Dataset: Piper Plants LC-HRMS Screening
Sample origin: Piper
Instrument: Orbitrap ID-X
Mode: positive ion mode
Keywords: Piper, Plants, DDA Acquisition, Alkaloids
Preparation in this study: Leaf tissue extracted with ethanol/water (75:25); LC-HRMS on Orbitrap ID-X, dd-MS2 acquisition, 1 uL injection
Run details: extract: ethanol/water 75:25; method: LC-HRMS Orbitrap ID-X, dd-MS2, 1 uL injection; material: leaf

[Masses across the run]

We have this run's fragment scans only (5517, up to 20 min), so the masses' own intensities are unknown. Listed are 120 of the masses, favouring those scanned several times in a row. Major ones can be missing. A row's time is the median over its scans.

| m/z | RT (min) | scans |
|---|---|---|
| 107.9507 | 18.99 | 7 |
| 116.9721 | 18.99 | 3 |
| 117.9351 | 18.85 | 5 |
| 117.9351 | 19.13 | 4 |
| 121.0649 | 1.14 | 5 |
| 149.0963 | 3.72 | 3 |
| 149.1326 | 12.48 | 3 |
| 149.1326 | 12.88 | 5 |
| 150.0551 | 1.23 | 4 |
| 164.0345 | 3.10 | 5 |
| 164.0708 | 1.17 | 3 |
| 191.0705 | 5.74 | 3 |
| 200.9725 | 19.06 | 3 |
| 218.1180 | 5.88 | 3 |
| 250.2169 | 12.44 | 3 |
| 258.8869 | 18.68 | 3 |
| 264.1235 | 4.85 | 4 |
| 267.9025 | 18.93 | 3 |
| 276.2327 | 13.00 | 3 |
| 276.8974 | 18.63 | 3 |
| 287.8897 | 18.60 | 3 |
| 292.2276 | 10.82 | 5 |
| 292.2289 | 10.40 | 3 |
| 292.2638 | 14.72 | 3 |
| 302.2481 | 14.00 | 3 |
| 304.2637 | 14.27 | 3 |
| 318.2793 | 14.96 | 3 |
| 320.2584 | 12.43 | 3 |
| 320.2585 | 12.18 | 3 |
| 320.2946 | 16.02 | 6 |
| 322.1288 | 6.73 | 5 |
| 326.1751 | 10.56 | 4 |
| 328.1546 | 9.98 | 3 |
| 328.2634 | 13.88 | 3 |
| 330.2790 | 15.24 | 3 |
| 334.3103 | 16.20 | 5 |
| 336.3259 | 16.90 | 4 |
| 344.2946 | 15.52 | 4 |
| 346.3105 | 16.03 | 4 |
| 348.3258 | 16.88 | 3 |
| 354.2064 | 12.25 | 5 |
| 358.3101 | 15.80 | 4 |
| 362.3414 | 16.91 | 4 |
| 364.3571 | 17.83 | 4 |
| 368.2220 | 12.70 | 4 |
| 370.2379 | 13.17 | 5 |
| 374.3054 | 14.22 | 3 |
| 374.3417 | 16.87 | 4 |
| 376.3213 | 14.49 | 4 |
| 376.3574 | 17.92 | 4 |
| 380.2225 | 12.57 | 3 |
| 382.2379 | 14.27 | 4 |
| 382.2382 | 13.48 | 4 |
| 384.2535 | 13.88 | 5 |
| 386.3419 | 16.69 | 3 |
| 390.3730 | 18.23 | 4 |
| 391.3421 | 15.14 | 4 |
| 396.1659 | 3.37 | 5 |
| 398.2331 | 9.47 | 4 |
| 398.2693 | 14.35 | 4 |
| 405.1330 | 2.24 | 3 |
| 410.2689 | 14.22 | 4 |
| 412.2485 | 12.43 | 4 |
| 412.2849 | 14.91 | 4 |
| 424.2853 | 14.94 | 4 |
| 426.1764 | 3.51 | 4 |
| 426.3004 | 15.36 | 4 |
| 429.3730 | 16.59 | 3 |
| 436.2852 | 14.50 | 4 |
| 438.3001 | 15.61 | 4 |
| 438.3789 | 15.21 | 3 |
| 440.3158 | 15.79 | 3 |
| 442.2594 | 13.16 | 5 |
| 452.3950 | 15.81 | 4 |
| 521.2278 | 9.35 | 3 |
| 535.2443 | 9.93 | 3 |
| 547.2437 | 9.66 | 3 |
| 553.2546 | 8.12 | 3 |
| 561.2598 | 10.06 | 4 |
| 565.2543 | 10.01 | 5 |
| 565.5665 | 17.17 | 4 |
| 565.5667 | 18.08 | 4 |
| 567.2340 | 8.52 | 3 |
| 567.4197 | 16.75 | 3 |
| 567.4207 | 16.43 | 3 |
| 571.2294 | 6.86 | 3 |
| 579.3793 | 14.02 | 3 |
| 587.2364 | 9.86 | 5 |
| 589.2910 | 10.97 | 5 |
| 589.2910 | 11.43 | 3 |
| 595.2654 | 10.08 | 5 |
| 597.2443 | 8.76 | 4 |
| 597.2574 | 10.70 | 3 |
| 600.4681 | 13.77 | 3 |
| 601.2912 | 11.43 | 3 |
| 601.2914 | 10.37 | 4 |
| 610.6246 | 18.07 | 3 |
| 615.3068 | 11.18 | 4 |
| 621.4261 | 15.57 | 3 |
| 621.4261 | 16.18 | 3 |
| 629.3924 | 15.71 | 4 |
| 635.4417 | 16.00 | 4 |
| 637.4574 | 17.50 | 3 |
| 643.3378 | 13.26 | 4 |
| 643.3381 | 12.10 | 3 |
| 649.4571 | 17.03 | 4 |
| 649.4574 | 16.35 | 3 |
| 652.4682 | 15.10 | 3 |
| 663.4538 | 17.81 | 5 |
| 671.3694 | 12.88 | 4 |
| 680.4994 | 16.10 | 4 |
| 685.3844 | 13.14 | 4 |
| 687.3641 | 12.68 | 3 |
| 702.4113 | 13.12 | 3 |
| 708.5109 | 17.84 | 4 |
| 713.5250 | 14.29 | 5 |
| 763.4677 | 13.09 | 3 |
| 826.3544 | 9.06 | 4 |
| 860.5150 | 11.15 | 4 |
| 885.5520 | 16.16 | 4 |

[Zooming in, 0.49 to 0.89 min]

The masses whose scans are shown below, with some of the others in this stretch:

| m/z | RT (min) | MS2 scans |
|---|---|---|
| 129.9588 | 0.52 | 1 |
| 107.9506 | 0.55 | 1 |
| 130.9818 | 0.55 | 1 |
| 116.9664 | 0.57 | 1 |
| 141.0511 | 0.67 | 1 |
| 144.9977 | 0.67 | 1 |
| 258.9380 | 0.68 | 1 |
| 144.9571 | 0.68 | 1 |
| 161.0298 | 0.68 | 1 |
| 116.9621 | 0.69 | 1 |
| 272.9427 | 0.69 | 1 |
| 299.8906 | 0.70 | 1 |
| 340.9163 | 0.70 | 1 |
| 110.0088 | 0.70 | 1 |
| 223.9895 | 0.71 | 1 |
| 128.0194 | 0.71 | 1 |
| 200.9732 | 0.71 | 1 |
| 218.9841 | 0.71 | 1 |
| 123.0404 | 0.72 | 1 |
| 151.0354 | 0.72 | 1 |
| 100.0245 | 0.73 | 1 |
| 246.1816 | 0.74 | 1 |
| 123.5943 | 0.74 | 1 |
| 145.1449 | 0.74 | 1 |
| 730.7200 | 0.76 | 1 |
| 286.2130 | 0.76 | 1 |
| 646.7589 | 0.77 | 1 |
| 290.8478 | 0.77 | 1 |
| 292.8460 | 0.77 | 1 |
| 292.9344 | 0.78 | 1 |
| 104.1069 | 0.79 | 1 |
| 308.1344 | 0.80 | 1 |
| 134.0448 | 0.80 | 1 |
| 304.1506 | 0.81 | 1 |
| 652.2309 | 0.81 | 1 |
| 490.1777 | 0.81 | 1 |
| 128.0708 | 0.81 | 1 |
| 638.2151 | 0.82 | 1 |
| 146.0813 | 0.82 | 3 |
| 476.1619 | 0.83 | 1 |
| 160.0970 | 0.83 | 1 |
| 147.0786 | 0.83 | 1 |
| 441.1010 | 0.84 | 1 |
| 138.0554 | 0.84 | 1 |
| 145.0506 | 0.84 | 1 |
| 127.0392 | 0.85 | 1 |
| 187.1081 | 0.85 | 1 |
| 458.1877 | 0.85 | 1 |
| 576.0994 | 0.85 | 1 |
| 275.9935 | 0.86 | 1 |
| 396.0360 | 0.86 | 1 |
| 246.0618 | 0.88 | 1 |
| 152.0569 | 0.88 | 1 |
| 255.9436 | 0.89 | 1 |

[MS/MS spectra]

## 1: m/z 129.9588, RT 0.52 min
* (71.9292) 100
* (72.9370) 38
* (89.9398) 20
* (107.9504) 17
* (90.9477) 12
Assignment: Reads as inorganic or metal-containing ion. (p = 0.80)

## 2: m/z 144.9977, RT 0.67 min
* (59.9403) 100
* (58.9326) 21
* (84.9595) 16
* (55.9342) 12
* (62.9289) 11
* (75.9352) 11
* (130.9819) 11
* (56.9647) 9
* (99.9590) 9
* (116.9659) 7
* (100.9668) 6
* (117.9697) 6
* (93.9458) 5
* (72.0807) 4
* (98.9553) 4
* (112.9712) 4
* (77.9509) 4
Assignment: Reads as inorganic or metal-containing ion. (p = 0.65)

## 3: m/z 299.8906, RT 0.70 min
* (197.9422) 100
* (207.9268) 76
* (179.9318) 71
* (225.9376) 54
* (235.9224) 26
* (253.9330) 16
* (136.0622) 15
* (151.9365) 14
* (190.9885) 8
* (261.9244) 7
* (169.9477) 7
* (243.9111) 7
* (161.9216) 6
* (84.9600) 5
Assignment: Reads as inorganic or metal-containing ion. (p = 0.65)

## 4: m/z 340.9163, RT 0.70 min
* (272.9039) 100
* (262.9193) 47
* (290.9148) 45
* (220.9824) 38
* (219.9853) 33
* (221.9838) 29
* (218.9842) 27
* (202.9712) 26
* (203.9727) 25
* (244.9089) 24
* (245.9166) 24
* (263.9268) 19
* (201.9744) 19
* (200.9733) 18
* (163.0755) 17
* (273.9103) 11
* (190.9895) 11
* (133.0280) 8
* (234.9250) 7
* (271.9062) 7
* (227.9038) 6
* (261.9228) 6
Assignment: Reads as inorganic or metal-containing ion. (p = 0.80)

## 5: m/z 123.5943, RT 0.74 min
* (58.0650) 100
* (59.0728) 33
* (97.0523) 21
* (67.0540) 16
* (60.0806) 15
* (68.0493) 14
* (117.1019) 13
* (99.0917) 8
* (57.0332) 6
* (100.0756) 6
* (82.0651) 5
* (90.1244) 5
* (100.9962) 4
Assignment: Unassigned.

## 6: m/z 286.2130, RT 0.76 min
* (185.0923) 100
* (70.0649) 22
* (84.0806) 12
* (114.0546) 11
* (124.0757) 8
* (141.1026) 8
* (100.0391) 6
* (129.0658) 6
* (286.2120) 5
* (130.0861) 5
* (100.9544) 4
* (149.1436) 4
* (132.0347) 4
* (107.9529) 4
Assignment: Ion C14H28N3O3+, likely [M+H]+ of C14H27N3O3; structure open. (p = 0.79).
Peak formulas, by exact mass: 70.0649 = C4H8N+ | 84.0806 = C5H10N+ | 100.0391 = C4H6NO2+ | 114.0546 = C5H8NO2+ | 124.0757 = C7H10NO+ | 129.0658 = C5H9N2O2+ | 130.0861 = C6H12NO2+ | 141.1026 = C7H13N2O+ | 185.0923 = C8H13N2O3+ | 286.2120 = C14H28N3O3+ (precursor)

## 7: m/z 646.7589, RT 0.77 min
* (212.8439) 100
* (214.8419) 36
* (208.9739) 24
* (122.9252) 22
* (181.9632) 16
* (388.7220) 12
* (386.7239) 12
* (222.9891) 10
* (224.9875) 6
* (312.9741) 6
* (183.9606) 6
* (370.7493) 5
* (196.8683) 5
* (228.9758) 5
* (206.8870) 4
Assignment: Reads as inorganic or metal-containing ion. (p = 0.65)

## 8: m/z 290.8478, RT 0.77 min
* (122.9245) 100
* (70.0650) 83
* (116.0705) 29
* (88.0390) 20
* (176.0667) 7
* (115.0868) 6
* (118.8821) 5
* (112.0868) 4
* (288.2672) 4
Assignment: By mass alone: 88.0390 C3H6NO2+, 70.0650 C4H8N+.

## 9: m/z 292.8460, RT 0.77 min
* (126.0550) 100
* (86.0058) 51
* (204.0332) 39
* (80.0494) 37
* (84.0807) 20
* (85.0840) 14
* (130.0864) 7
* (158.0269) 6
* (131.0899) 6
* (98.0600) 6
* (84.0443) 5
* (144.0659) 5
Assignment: Reads as inorganic or metal-containing ion. A better scan would help confirm this. (p = 0.76)

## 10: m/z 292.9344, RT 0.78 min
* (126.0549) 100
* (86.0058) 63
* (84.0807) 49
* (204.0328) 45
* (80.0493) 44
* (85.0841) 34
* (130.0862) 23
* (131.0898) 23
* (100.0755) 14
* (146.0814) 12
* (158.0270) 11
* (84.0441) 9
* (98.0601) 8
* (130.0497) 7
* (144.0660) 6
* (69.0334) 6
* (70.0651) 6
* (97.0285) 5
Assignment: By mass alone: 84.0807 C5H10N+, 84.0441 C4H6NO+, 80.0493 C5H6N+, 70.0651 C4H8N+, 69.0334 C4H5O+.

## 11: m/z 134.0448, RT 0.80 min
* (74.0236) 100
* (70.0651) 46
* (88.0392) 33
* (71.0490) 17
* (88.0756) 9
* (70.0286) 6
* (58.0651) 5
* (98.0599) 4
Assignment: Ion formula C4H8NO4+; adduct and structure open. (p = 1.00).
Peak formulas, by exact mass: 70.0286 = C3H4NO+ (CH2O2 + H2O lost) | 74.0236 = C2H4NO2+ (C2H4O2 lost) | 88.0392 = C3H6NO2+ (CH2O2 lost)

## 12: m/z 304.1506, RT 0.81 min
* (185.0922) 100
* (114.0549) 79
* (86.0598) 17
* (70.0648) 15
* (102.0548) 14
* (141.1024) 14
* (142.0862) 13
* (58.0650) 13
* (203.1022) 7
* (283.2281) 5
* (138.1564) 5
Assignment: Level 3: related to the [M+H]+ ion of Deoxymugineic acid (DMA), O=C(O)C(O)CCNC(CCN1CCC1C(=O)O)C(=O)O, with +HN -O (-0.9840 Da). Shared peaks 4, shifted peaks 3. So [M+H]+ of C12H21N3O6. The formula is firmer than the structure.
Peak formulas, by exact mass: 70.0648 = C4H8N+ | 86.0598 = C4H8NO+ | 102.0548 = C4H8NO2+ | 114.0549 = C5H8NO2+ | 141.1024 = C7H13N2O+ | 142.0862 = C7H12NO2+ | 185.0922 = C8H13N2O3+ | 203.1022 = C8H15N2O4+

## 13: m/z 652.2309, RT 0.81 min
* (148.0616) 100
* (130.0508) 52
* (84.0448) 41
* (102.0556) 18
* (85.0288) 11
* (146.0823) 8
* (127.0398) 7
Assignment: By mass alone: 148.0616 C6H6N5+, 85.0288 C4H5O2+, 84.0448 C4H6NO+.

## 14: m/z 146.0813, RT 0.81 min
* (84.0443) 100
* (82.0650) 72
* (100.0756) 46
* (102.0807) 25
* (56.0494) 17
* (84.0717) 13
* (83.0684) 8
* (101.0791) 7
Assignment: Ion formula C6H12NO3+; adduct and structure open. (p = 1.00). Class: Carboxylic acids and derivatives.
Peak formulas, by exact mass: 56.0494 = C3H6N+ (C3H6O3 lost) | 82.0650 = C5H8N+ (CH2O2 + H2O lost) | 84.0443 = C4H6NO+ (C2H6O2 lost) | 100.0756 = C5H10NO+ (CH2O2 lost)

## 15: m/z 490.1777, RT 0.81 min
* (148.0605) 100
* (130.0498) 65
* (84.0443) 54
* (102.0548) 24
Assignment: Reads as magnesium adduct ion (MgC17H30N4O11+). (p = 0.56)

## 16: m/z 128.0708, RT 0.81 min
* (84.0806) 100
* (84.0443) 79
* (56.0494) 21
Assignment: Best ion formula, uncertain: C6H10NO2+. (p = 0.78).
Peak formulas, by exact mass: 56.0494 = C3H6N+ (C3H4O2 lost) | 84.0443 = C4H6NO+ (C2H4O lost) | 84.0806 = C5H10N+ (CO2 lost)

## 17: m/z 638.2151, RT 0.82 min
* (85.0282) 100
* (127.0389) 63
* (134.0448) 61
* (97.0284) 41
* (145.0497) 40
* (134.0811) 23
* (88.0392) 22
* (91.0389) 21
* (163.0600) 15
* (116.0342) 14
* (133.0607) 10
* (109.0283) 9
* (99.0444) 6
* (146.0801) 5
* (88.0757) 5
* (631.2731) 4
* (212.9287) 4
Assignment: By mass alone: 163.0600 C6H11O5+, 145.0497 C6H9O4+, 134.0811 C5H12NO3+, 127.0389 C6H7O3+, 116.0342 C4H6NO3+, 109.0283 C6H5O2+, 99.0444 C5H7O2+, 97.0284 C5H5O2+, 91.0389 C3H7O3+, 88.0757 C4H10NO+, 88.0392 C3H6NO2+, 85.0282 C4H5O2+.

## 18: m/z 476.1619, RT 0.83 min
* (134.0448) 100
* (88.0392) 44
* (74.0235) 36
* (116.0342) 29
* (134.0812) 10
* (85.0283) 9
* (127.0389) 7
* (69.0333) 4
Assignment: By mass alone: 134.0812 C5H12NO3+, 127.0389 C6H7O3+, 116.0342 C4H6NO3+, 88.0392 C3H6NO2+, 85.0283 C4H5O2+, 74.0235 C2H4NO2+.

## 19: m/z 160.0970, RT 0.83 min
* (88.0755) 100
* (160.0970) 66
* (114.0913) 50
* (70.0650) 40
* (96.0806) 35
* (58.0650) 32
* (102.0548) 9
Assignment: [M+H]+ of C7H13NO3; best candidate, uncertain: Betonicine, C[N+]1(C)CC(O)CC1C(=O)[O-]. (p = 0.67).
Peak formulas, by exact mass: 58.0650 = C3H8N+ | 70.0650 = C4H8N+ (C3H6O3 lost) | 88.0755 = C4H10NO+ (C3H4O2 lost) | 96.0806 = C6H10N+ (CH2O2 + H2O lost) | 102.0548 = C4H8NO2+ (C3H6O lost) | 114.0913 = C6H12NO+ (CH2O2 lost) | 160.0970 = C7H14NO3+ (precursor)
Possible structures for C7H13NO3 [M+H]+ (probability): Betonicine, C[N+]1(C)CC(O)CC1C(=O)[O-]: 0.67 | other: 0.33

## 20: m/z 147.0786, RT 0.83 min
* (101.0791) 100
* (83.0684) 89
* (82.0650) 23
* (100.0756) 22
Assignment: By mass alone: 82.0650 C5H8N+.

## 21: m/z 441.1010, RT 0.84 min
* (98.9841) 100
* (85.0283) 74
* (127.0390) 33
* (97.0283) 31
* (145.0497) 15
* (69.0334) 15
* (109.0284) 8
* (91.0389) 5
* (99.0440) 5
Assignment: Ion C12H26O15P+, likely [M+H]+ of C12H25O15P; structure open. (p = 0.86).
Peak formulas, by exact mass: 69.0334 = C4H5O+ | 85.0283 = C4H5O2+ | 91.0389 = C3H7O3+ | 97.0283 = C5H5O2+ | 98.9841 = H4O4P+ | 99.0440 = C5H7O2+ | 109.0284 = C6H5O2+ | 127.0390 = C6H7O3+ | 145.0497 = C6H9O4+

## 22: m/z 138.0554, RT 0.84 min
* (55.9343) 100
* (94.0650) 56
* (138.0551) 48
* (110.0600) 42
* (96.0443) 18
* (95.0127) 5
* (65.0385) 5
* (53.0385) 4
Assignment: Ion formula C7H8NO2+; adduct and structure open. (p = 0.99).
Peak formulas, by exact mass: 53.0385 = C4H5+ (C3H3NO2 lost) | 65.0385 = C5H5+ (C2H3NO2 lost) | 94.0650 = C6H8N+ (CO2 lost) | 95.0127 = C5H3O2+ (C2H5N lost) | 96.0443 = C5H6NO+ (C2H2O lost) | 110.0600 = C6H8NO+ (CO lost) | 138.0551 = C7H8NO2+ (precursor)

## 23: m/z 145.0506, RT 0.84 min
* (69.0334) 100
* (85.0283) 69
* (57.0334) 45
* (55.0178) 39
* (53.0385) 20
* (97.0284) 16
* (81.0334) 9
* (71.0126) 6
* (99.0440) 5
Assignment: Ion formula C6H9O4+; adduct and structure open. (p = 1.00).
Peak formulas, by exact mass: 53.0385 = C4H5+ (C2H4O4 lost) | 55.0178 = C3H3O+ (C3H6O3 lost) | 57.0334 = C3H5O+ (C3H4O3 lost) | 69.0334 = C4H5O+ (C2H4O3 lost) | 71.0126 = C3H3O2+ (C3H6O2 lost) | 81.0334 = C5H5O+ (CH2O2 + H2O lost) | 85.0283 = C4H5O2+ (C2H4O2 lost) | 97.0284 = C5H5O2+ (CH4O2 lost) | 99.0440 = C5H7O2+ (CH2O2 lost)

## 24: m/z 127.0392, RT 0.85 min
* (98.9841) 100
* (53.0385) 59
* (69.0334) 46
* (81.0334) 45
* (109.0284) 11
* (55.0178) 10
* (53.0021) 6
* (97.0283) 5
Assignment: Ion formula C6H7O3+; adduct and structure open. A better scan would help confirm this. (p = 0.97).
Peak formulas, by exact mass: 53.0021 = C3HO+ (C3H6O2 lost) | 53.0385 = C4H5+ (C2H2O3 lost) | 55.0178 = C3H3O+ (C3H4O2 lost) | 69.0334 = C4H5O+ (C2H2O2 lost) | 81.0334 = C5H5O+ (CH2O2 lost) | 97.0283 = C5H5O2+ (CH2O lost) | 109.0284 = C6H5O2+ (H2O lost)

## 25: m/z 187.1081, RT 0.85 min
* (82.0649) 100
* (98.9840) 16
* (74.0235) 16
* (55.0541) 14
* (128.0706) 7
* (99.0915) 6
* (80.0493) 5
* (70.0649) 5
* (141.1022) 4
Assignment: Ion C8H15N2O3+, likely [M+H]+ of C8H14N2O3; structure open. (p = 0.85).
Peak formulas, by exact mass: 55.0541 = C4H7+ | 70.0649 = C4H8N+ | 74.0235 = C2H4NO2+ | 80.0493 = C5H6N+ | 82.0649 = C5H8N+ | 99.0915 = C5H11N2+ (C3H4O3 lost) | 128.0706 = C6H10NO2+ (C2H5NO lost) | 141.1022 = C7H13N2O+ (CH2O2 lost)

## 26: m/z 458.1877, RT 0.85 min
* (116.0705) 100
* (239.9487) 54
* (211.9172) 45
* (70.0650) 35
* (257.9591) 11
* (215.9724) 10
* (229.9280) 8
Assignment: Best ion formula, uncertain: C17H32NO13+. (p = 0.70).
Peak formulas, by exact mass: 70.0650 = C4H8N+ | 116.0705 = C5H10NO2+
Possible structures for C17H31NO13 [M+H]+ (probability): CC(C)(OCC1OC(OC2OC(CO)C(O)C(O)C2O)C(O)C(O)C1O)C(N)C(=O)O: 0.13 | CC(=O)NC(COC1OC(CO)C(O)C(O)C1O)COC1OC(CO)C(O)C(O)C1O: 0.03 | other: 0.84

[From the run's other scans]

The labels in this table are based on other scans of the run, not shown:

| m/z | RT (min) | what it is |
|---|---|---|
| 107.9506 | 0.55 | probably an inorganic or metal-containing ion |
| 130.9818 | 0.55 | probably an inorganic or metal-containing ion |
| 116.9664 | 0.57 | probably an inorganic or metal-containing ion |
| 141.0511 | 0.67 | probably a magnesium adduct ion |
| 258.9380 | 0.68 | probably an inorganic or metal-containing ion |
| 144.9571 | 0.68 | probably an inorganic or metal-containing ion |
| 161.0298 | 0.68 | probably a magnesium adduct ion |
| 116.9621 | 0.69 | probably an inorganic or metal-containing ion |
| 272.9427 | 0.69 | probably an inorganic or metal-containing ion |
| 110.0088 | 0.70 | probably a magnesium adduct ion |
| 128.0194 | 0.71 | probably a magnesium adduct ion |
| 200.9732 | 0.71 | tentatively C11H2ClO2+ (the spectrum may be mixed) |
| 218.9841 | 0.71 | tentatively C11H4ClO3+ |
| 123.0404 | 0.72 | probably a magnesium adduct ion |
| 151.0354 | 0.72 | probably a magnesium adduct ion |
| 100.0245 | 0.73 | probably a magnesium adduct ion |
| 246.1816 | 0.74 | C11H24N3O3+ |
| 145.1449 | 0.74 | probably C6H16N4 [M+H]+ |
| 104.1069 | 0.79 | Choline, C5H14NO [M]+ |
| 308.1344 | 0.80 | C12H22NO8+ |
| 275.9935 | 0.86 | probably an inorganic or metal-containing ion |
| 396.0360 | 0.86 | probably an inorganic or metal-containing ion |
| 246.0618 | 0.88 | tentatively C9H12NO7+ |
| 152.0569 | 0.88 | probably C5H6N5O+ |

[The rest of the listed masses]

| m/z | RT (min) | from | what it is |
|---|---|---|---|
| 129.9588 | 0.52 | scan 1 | probably an inorganic or metal-containing ion |
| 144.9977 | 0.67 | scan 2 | probably an inorganic or metal-containing ion |
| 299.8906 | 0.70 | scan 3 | probably an inorganic or metal-containing ion |
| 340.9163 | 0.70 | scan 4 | probably an inorganic or metal-containing ion |
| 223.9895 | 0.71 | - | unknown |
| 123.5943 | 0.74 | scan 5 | unknown |
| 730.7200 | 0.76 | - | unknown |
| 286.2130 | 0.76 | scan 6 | probably C14H27N3O3 [M+H]+ |
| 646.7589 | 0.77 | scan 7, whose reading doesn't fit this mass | unknown |
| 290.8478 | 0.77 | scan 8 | unknown |
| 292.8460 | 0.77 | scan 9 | probably an inorganic or metal-containing ion |
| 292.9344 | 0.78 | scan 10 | unknown |
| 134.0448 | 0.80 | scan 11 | C4H8NO4+ |
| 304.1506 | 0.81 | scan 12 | probably C12H21N3O6 [M+H]+ |
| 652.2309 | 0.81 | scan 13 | unknown |
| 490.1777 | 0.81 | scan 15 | probably a magnesium adduct ion |
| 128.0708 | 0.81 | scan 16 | tentatively C6H10NO2+ |
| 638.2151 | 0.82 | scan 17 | unknown |
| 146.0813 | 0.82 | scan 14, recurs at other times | C6H12NO3+ (perhaps background, or a peak's tail) |
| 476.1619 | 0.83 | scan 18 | unknown |
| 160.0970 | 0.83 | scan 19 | tentatively Betonicine, C7H13NO3 [M+H]+ |
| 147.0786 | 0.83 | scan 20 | unknown |
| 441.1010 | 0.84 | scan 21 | probably C12H25O15P [M+H]+ |
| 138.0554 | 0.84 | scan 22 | C7H8NO2+ |
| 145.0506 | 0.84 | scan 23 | C6H9O4+ |
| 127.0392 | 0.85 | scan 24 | probably C6H7O3+ |
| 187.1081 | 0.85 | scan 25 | probably C8H14N2O3 [M+H]+ |
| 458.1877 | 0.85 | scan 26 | tentatively C17H32NO13+ |
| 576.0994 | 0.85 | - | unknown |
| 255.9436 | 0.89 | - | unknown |